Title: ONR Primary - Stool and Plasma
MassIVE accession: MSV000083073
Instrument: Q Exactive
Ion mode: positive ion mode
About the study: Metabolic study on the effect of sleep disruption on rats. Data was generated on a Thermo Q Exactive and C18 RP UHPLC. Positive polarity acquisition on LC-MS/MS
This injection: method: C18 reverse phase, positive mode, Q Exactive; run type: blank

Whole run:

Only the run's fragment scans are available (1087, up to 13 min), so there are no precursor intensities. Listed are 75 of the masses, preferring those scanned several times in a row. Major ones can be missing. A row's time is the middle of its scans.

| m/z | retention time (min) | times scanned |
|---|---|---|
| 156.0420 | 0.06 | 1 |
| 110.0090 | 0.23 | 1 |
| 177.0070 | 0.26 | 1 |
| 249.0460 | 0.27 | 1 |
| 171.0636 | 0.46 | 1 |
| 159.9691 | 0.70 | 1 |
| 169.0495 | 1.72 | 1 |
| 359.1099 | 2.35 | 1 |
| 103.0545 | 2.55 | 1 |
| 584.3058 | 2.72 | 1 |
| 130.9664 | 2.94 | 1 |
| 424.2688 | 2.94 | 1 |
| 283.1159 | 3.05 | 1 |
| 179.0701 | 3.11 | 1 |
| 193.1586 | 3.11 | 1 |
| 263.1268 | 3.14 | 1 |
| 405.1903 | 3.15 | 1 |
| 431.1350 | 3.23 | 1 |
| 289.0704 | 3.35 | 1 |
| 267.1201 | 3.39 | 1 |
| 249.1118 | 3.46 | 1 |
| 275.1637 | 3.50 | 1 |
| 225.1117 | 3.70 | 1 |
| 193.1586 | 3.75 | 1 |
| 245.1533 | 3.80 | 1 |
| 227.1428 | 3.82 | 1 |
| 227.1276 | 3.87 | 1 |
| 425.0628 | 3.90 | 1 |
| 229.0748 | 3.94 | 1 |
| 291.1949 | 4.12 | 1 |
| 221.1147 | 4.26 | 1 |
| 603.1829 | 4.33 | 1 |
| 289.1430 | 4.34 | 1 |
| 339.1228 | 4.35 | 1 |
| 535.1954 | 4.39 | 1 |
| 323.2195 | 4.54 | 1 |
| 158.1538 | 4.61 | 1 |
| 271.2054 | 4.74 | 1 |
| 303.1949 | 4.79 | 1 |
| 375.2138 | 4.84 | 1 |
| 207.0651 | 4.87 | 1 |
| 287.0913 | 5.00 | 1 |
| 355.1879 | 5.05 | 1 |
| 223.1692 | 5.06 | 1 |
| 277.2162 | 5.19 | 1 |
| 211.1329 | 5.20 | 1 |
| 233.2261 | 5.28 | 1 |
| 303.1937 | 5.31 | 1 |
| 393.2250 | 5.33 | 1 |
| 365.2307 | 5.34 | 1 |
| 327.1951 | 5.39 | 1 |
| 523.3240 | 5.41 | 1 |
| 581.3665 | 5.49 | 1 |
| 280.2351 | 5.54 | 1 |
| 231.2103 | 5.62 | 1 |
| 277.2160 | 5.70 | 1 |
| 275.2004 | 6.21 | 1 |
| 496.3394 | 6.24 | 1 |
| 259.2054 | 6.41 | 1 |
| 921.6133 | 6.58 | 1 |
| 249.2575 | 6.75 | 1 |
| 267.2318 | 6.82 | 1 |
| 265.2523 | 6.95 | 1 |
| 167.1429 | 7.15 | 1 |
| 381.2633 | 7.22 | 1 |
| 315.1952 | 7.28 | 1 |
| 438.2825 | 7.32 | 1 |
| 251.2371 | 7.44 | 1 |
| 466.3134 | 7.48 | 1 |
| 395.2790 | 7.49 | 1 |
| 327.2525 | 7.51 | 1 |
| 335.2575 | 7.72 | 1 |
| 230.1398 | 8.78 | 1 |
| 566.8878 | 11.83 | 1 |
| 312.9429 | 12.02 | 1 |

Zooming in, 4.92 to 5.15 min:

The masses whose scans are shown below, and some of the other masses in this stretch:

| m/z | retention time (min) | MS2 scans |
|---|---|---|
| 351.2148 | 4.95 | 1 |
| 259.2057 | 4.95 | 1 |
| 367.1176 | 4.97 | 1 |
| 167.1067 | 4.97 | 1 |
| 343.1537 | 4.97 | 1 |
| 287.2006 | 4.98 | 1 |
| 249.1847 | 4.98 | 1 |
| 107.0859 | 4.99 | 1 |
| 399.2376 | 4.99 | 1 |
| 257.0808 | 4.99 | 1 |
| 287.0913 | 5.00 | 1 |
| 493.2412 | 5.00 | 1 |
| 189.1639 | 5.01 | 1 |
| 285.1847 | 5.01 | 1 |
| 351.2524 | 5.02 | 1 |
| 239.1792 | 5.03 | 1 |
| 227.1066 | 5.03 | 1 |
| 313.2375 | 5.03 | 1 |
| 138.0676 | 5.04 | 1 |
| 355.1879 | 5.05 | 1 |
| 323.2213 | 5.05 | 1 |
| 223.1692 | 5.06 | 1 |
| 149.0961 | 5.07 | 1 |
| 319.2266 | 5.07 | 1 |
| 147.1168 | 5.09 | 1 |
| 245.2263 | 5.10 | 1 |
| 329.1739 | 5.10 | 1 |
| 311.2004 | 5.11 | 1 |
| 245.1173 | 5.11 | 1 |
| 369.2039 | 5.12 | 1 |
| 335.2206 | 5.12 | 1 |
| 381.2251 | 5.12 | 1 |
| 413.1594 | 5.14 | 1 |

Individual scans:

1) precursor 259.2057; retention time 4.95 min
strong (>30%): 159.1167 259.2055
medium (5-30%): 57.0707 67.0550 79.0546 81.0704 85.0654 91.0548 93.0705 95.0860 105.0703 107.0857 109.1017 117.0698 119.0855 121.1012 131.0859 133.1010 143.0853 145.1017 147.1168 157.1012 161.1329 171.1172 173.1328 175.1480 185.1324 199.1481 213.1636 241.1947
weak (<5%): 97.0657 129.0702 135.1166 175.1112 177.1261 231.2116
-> Ion formula C18H27O+; adduct and structure open.
Peak formulas, by exact mass: 259.2055 C18H27O+ precursor | 241.1947 C18H25+ | 231.2116 C17H27+ | 213.1636 C16H21+ | 199.1481 C15H19+ | 185.1324 C14H17+ | 175.1480 C13H19+ | 175.1112 C12H15O+ | 173.1328 C13H17+ | 171.1172 C13H15+ | 161.1329 C12H17+ | 159.1167 C12H15+ | 157.1012 C12H13+ | 147.1168 C11H15+ | 145.1017 C11H13+ | 143.0853 C11H11+ | 135.1166 C10H15+ | 133.1010 C10H13+ | 131.0859 C10H11+ | 129.0702 C10H9+ | 121.1012 C9H13+ | 119.0855 C9H11+ | 117.0698 C9H9+ | 109.1017 C8H13+ | 107.0857 C8H11+ | 105.0703 C8H9+ | 97.0657 C6H9O+ | 95.0860 C7H11+ | 93.0705 C7H9+ | 91.0548 C7H7+ | 85.0654 C5H9O+ | 81.0704 C6H9+ | 79.0546 C6H7+ | 67.0550 C5H7+ | 57.0707 C4H9+

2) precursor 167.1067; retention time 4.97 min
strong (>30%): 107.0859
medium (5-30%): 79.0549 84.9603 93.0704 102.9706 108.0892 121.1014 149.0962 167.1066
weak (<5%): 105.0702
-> Ion formula C10H15O2+; adduct and structure open.
Peak formulas, by exact mass: 167.1066 C10H15O2+ precursor | 149.0962 C10H13O+ | 121.1014 C9H13+ | 107.0859 C8H11+ | 93.0704 C7H9+ | 79.0549 C6H7+

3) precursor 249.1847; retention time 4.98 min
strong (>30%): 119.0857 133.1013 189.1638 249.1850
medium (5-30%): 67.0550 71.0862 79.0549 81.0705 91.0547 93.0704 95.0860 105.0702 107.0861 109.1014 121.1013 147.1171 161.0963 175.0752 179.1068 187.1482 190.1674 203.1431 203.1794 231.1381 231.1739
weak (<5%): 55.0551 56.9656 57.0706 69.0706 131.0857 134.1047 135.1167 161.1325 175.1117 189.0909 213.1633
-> Ion formula C16H25O2+; adduct and structure open.
Peak formulas, by exact mass: 249.1850 C16H25O2+ precursor | 231.1739 C16H23O+ | 203.1794 C15H23+ | 203.1431 C14H19O+ | 189.1638 C14H21+ | 187.1482 C14H19+ | 179.1068 C11H15O2+ | 161.0963 C11H13O+ | 147.1171 C11H15+ | 135.1167 C10H15+ | 133.1013 C10H13+ | 131.0857 C10H11+ | 121.1013 C9H13+ | 119.0857 C9H11+ | 109.1014 C8H13+ | 107.0861 C8H11+ | 105.0702 C8H9+ | 95.0860 C7H11+ | 93.0704 C7H9+ | 91.0547 C7H7+ | 81.0705 C6H9+ | 79.0549 C6H7+ | 71.0862 C5H11+ | 69.0706 C5H9+ | 67.0550 C5H7+ | 57.0706 C4H9+ | 55.0551 C4H7+

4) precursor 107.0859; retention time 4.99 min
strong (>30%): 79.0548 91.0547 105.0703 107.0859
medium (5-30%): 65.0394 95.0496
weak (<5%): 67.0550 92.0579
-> Ion formula C8H11+; adduct and structure open.
Structure candidates for C8H12O [M+H-H2O]+, most likely first: 0.07 2,5-dimethylcyclohexa-2,4-dien-1-ol, CC1=CC=C(C)C(O)C1 | 0.06 1,5-dimethylcyclohexa-2,4-dien-1-ol, CC1=CC=CC(C)(O)C1 | 0.05 1,4-dimethylcyclohexa-2,4-dien-1-ol, CC1=CCC(C)(O)C=C1 | 0.82 something else
Peak formulas, by exact mass: 107.0859 C8H11+ precursor | 91.0547 C7H7+ | 79.0548 C6H7+ | 65.0394 C5H5+

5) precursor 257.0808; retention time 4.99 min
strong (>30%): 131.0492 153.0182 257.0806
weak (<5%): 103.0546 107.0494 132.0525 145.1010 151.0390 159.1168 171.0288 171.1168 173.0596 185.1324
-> C15H12O4, seen as [M+H]+. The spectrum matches Pinocembrin, O=C1CC(c2ccccc2)Oc2cc(O)cc(O)c21 (MSI level 2).
Peak formulas, by exact mass: 257.0806 C15H13O4+ precursor | 173.0596 C11H9O2+ | 153.0182 C7H5O4+ | 151.0390 C8H7O3+ | 131.0492 C9H7O+ | 107.0494 C7H7O+ | 103.0546 C8H7+

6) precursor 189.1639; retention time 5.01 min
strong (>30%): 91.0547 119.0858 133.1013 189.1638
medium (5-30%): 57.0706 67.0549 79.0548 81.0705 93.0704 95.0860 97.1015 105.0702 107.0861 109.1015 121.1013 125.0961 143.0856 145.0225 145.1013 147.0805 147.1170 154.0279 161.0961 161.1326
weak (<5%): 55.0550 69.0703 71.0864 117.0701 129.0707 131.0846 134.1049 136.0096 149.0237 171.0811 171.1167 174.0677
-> Ion formula C14H21+; adduct and structure open.
Peak formulas, by exact mass: 189.1638 C14H21+ precursor | 161.1326 C12H17+ | 147.1170 C11H15+ | 145.1013 C11H13+ | 133.1013 C10H13+ | 121.1013 C9H13+ | 119.0858 C9H11+ | 117.0701 C9H9+ | 109.1015 C8H13+ | 107.0861 C8H11+ | 105.0702 C8H9+ | 97.1015 C7H13+ | 95.0860 C7H11+ | 93.0704 C7H9+ | 91.0547 C7H7+ | 81.0705 C6H9+ | 79.0548 C6H7+ | 71.0864 C5H11+ | 67.0549 C5H7+ | 57.0706 C4H9+

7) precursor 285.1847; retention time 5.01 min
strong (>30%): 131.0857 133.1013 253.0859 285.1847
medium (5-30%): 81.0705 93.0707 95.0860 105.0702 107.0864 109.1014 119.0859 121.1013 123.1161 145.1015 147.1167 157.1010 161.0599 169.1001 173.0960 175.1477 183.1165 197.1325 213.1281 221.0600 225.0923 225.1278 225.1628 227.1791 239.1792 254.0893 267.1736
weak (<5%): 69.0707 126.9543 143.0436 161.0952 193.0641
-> Ion formula C19H25O2+; adduct and structure open.
Structure candidates for C19H26O3 [M+H-H2O]+, most likely first: 0.06 CC1(C=O)CCCC2(C)C3CCC(=CC(=O)O)C=C3CCC12 | 0.04 formestane, CC12CCC3C(CCC4=C(O)C(=O)CCC43C)C1CCC2=O | 0.90 something else
Peak formulas, by exact mass: 285.1847 C19H25O2+ precursor | 239.1792 C18H23+ | 227.1791 C17H23+ | 225.1278 C16H17O+ | 213.1281 C15H17O+ | 197.1325 C15H17+ | 183.1165 C14H15+ | 175.1477 C13H19+ | 173.0960 C12H13O+ | 161.0599 C10H9O2+ | 157.1010 C12H13+ | 147.1167 C11H15+ | 145.1015 C11H13+ | 133.1013 C10H13+ | 131.0857 C10H11+ | 123.1161 C9H15+ | 121.1013 C9H13+ | 119.0859 C9H11+ | 109.1014 C8H13+ | 107.0864 C8H11+ | 105.0702 C8H9+ | 95.0860 C7H11+ | 93.0707 C7H9+ | 81.0705 C6H9+ | 69.0707 C5H9+

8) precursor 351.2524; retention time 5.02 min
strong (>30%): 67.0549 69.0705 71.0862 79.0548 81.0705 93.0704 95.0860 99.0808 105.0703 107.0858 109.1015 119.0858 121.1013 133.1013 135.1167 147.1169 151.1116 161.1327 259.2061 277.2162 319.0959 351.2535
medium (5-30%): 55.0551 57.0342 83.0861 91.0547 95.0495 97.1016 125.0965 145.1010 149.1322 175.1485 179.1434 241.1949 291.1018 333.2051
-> Ion formula C21H35O4+; adduct and structure open.
Peak formulas, by exact mass: 351.2535 C21H35O4+ precursor | 277.2162 C18H29O2+ | 259.2061 C18H27O+ | 241.1949 C18H25+ | 179.1434 C12H19O+ | 175.1485 C13H19+ | 161.1327 C12H17+ | 151.1116 C10H15O+ | 149.1322 C11H17+ | 147.1169 C11H15+ | 145.1010 C11H13+ | 135.1167 C10H15+ | 133.1013 C10H13+ | 125.0965 C8H13O+ | 121.1013 C9H13+ | 119.0858 C9H11+ | 109.1015 C8H13+ | 107.0858 C8H11+ | 105.0703 C8H9+ | 99.0808 C6H11O+ | 97.1016 C7H13+ | 95.0860 C7H11+ | 95.0495 C6H7O+ | 93.0704 C7H9+ | 91.0547 C7H7+ | 83.0861 C6H11+ | 81.0705 C6H9+ | 79.0548 C6H7+ | 71.0862 C5H11+ | 69.0705 C5H9+ | 67.0549 C5H7+ | 57.0342 C3H5O+ | 55.0551 C4H7+

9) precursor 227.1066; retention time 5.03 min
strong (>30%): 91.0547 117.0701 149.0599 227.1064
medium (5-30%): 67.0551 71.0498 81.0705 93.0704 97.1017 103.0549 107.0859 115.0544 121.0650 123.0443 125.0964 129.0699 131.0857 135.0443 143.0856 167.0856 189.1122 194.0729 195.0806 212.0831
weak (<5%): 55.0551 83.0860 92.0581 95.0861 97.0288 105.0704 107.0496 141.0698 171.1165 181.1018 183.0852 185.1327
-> Ion formula C15H15O2+; adduct and structure open.
Peak formulas, by exact mass: 227.1064 C15H15O2+ precursor | 195.0806 C14H11O+ | 181.1018 C14H13+ | 171.1165 C13H15+ | 167.0856 C13H11+ | 149.0599 C9H9O2+ | 143.0856 C11H11+ | 141.0698 C11H9+ | 135.0443 C8H7O2+ | 131.0857 C10H11+ | 129.0699 C10H9+ | 123.0443 C7H7O2+ | 121.0650 C8H9O+ | 117.0701 C9H9+ | 115.0544 C9H7+ | 107.0859 C8H11+ | 107.0496 C7H7O+ | 105.0704 C8H9+ | 103.0549 C8H7+ | 97.0288 C5H5O2+ | 95.0861 C7H11+ | 93.0704 C7H9+ | 91.0547 C7H7+ | 81.0705 C6H9+ | 71.0498 C4H7O+ | 67.0551 C5H7+ | 55.0551 C4H7+

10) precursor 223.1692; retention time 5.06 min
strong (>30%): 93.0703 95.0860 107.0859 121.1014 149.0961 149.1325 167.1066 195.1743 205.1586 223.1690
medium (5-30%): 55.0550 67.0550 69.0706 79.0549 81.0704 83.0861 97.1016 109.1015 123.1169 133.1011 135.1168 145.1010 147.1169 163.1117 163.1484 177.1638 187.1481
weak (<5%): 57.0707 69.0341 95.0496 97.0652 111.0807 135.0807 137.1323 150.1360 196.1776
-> Ion formula C14H23O2+; adduct and structure open.
Peak formulas, by exact mass: 223.1690 C14H23O2+ precursor | 205.1586 C14H21O+ | 195.1743 C13H23O+ | 187.1481 C14H19+ | 177.1638 C13H21+ | 167.1066 C10H15O2+ | 163.1484 C12H19+ | 163.1117 C11H15O+ | 149.1325 C11H17+ | 149.0961 C10H13O+ | 147.1169 C11H15+ | 145.1010 C11H13+ | 137.1323 C10H17+ | 135.1168 C10H15+ | 135.0807 C9H11O+ | 133.1011 C10H13+ | 123.1169 C9H15+ | 121.1014 C9H13+ | 111.0807 C7H11O+ | 109.1015 C8H13+ | 107.0859 C8H11+ | 97.1016 C7H13+ | 97.0652 C6H9O+ | 95.0860 C7H11+ | 95.0496 C6H7O+ | 93.0703 C7H9+ | 83.0861 C6H11+ | 81.0704 C6H9+ | 79.0549 C6H7+ | 69.0706 C5H9+ | 69.0341 C4H5O+ | 67.0550 C5H7+ | 57.0707 C4H9+ | 55.0550 C4H7+

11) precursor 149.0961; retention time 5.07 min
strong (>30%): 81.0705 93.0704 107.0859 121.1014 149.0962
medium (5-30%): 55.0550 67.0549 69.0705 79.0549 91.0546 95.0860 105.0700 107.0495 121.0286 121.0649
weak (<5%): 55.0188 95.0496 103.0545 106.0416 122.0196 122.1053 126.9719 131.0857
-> Ion formula C10H13O+; adduct and structure open.
Peak formulas, by exact mass: 149.0962 C10H13O+ precursor | 131.0857 C10H11+ | 121.1014 C9H13+ | 121.0649 C8H9O+ | 107.0859 C8H11+ | 107.0495 C7H7O+ | 105.0700 C8H9+ | 103.0545 C8H7+ | 95.0860 C7H11+ | 95.0496 C6H7O+ | 93.0704 C7H9+ | 91.0546 C7H7+ | 81.0705 C6H9+ | 79.0549 C6H7+ | 69.0705 C5H9+ | 67.0549 C5H7+ | 55.0550 C4H7+

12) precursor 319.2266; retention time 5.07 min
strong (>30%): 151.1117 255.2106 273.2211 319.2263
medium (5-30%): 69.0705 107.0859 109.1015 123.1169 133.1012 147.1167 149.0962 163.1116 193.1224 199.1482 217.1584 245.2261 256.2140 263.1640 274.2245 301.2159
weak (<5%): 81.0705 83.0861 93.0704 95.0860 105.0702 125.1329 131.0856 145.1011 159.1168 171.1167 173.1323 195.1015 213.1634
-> Ion C20H31O3+, likely [M+H]+ of C20H30O3; structure open.
Structure candidates, most likely first: 0.12 Isosteviol, CC12CCC3C(CCC4C(C)(C(=O)O)CCCC34C)(CC1=O)C2 as [M+H]+ | 0.09 Steviol, C=C1CC23CCC4C(C)(C(=O)O)CCCC4(C)C2CCC1(O)C3 as [M+H]+ | 0.07 C=C1CCC2C(C)(C(=O)O)CCCC2(C)C1CCC(=CCO)CO as [M+H-H2O]+ | 0.05 CC(C)C1=CC2(O)CCC3C(C)(C)CCCC34C(=O)OC24CC1 as [M+H]+ | 0.67 something else
Peak formulas, by exact mass: 319.2263 C20H31O3+ precursor | 301.2159 C20H29O2+ | 273.2211 C19H29O+ | 263.1640 C16H23O3+ | 255.2106 C19H27+ | 245.2261 C18H29+ | 217.1584 C15H21O+ | 199.1482 C15H19+ | 195.1015 C11H15O3+ | 193.1224 C12H17O2+ | 173.1323 C13H17+ | 163.1116 C11H15O+ | 159.1168 C12H15+ | 151.1117 C10H15O+ | 149.0962 C10H13O+ | 147.1167 C11H15+ | 133.1012 C10H13+ | 123.1169 C9H15+ | 109.1015 C8H13+ | 107.0859 C8H11+ | 81.0705 C6H9+ | 69.0705 C5H9+

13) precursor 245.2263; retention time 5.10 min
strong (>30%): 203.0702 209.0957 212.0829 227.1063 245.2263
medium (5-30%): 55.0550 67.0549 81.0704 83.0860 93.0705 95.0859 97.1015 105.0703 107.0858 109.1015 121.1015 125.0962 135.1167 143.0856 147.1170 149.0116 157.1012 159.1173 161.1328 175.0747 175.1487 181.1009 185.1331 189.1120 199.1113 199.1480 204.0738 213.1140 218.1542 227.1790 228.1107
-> Ion formula C18H29+; adduct and structure open. This scan alone may not settle the call. Some main peaks are unassigned, so the spectrum may be mixed.

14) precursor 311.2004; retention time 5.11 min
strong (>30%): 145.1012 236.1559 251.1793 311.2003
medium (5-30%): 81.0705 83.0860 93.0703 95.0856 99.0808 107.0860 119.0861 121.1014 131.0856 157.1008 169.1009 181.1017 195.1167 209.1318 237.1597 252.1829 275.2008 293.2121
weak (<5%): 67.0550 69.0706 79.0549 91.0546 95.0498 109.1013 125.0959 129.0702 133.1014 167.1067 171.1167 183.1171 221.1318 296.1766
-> Ion formula C21H27O2+; adduct and structure open.
Structure candidates, most likely first: 0.20 Methyl 7,15-dihydroxydehydroabietate, COC(=O)C1(C)CCCC2(C)c3ccc(C(C)(C)O)cc3C(O)CC12 as [M+H-2H2O]+ | 0.17 COC(=O)C1(C)CCCC2(C)C1=CC(O)c1cc(C(C)C)ccc12 as [M+H-H2O]+ | 0.63 something else
Peak formulas, by exact mass: 311.2003 C21H27O2+ precursor | 251.1793 C19H23+ | 236.1559 C18H20+• | 195.1167 C15H15+ | 183.1171 C14H15+ | 181.1017 C14H13+ | 171.1167 C13H15+ | 169.1009 C13H13+ | 167.1067 C10H15O2+ | 157.1008 C12H13+ | 145.1012 C11H13+ | 133.1014 C10H13+ | 131.0856 C10H11+ | 129.0702 C10H9+ | 125.0959 C8H13O+ | 121.1014 C9H13+ | 119.0861 C9H11+ | 109.1013 C8H13+ | 107.0860 C8H11+ | 99.0808 C6H11O+ | 95.0856 C7H11+ | 95.0498 C6H7O+ | 93.0703 C7H9+ | 91.0546 C7H7+ | 83.0860 C6H11+ | 81.0705 C6H9+ | 79.0549 C6H7+ | 69.0706 C5H9+ | 67.0550 C5H7+

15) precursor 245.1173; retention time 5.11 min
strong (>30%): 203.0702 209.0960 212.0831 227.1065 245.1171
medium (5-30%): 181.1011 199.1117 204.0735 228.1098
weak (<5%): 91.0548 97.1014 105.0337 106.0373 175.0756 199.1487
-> Ion formula C15H17O3+; adduct and structure open.
Peak formulas, by exact mass: 245.1171 C15H17O3+ precursor | 227.1065 C15H15O2+ | 212.0831 C14H12O2+• | 209.0960 C15H13O+ | 203.0702 C12H11O3+ | 199.1117 C14H15O+ | 181.1011 C14H13+

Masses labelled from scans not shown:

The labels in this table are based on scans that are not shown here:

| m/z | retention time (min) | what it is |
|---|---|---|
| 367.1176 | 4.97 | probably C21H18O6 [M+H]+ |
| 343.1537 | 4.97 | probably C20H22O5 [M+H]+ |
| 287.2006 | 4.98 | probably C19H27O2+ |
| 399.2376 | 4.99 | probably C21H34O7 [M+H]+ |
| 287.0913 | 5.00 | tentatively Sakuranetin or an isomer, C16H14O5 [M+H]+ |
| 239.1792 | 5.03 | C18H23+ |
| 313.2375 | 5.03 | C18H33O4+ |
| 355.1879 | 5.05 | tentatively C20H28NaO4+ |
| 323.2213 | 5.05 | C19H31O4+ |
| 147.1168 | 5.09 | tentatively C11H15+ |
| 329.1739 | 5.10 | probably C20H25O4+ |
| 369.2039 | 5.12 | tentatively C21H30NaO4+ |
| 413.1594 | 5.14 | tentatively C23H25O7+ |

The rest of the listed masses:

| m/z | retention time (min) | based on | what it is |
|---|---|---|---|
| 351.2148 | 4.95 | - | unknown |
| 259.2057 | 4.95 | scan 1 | C18H27O+ |
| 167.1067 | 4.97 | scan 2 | C10H15O2+ |
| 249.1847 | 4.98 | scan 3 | C16H25O2+ |
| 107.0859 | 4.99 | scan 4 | C8H11+ |
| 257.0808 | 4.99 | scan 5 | putatively Pinocembrin, C15H12O4 [M+H]+ |
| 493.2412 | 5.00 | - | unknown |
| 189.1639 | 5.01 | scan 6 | C14H21+ |
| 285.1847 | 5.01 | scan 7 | C19H25O2+ |
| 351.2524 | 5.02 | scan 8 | C21H35O4+ |
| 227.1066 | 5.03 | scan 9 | C15H15O2+ |
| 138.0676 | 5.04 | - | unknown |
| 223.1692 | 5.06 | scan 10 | C14H23O2+ |
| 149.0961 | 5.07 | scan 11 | C10H13O+ |
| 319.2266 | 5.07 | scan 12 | probably C20H30O3 [M+H]+ |
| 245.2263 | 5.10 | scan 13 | probably C18H29+ (the spectrum may be mixed) |
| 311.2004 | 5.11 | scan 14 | C21H27O2+ |
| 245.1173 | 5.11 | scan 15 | C15H17O3+ |
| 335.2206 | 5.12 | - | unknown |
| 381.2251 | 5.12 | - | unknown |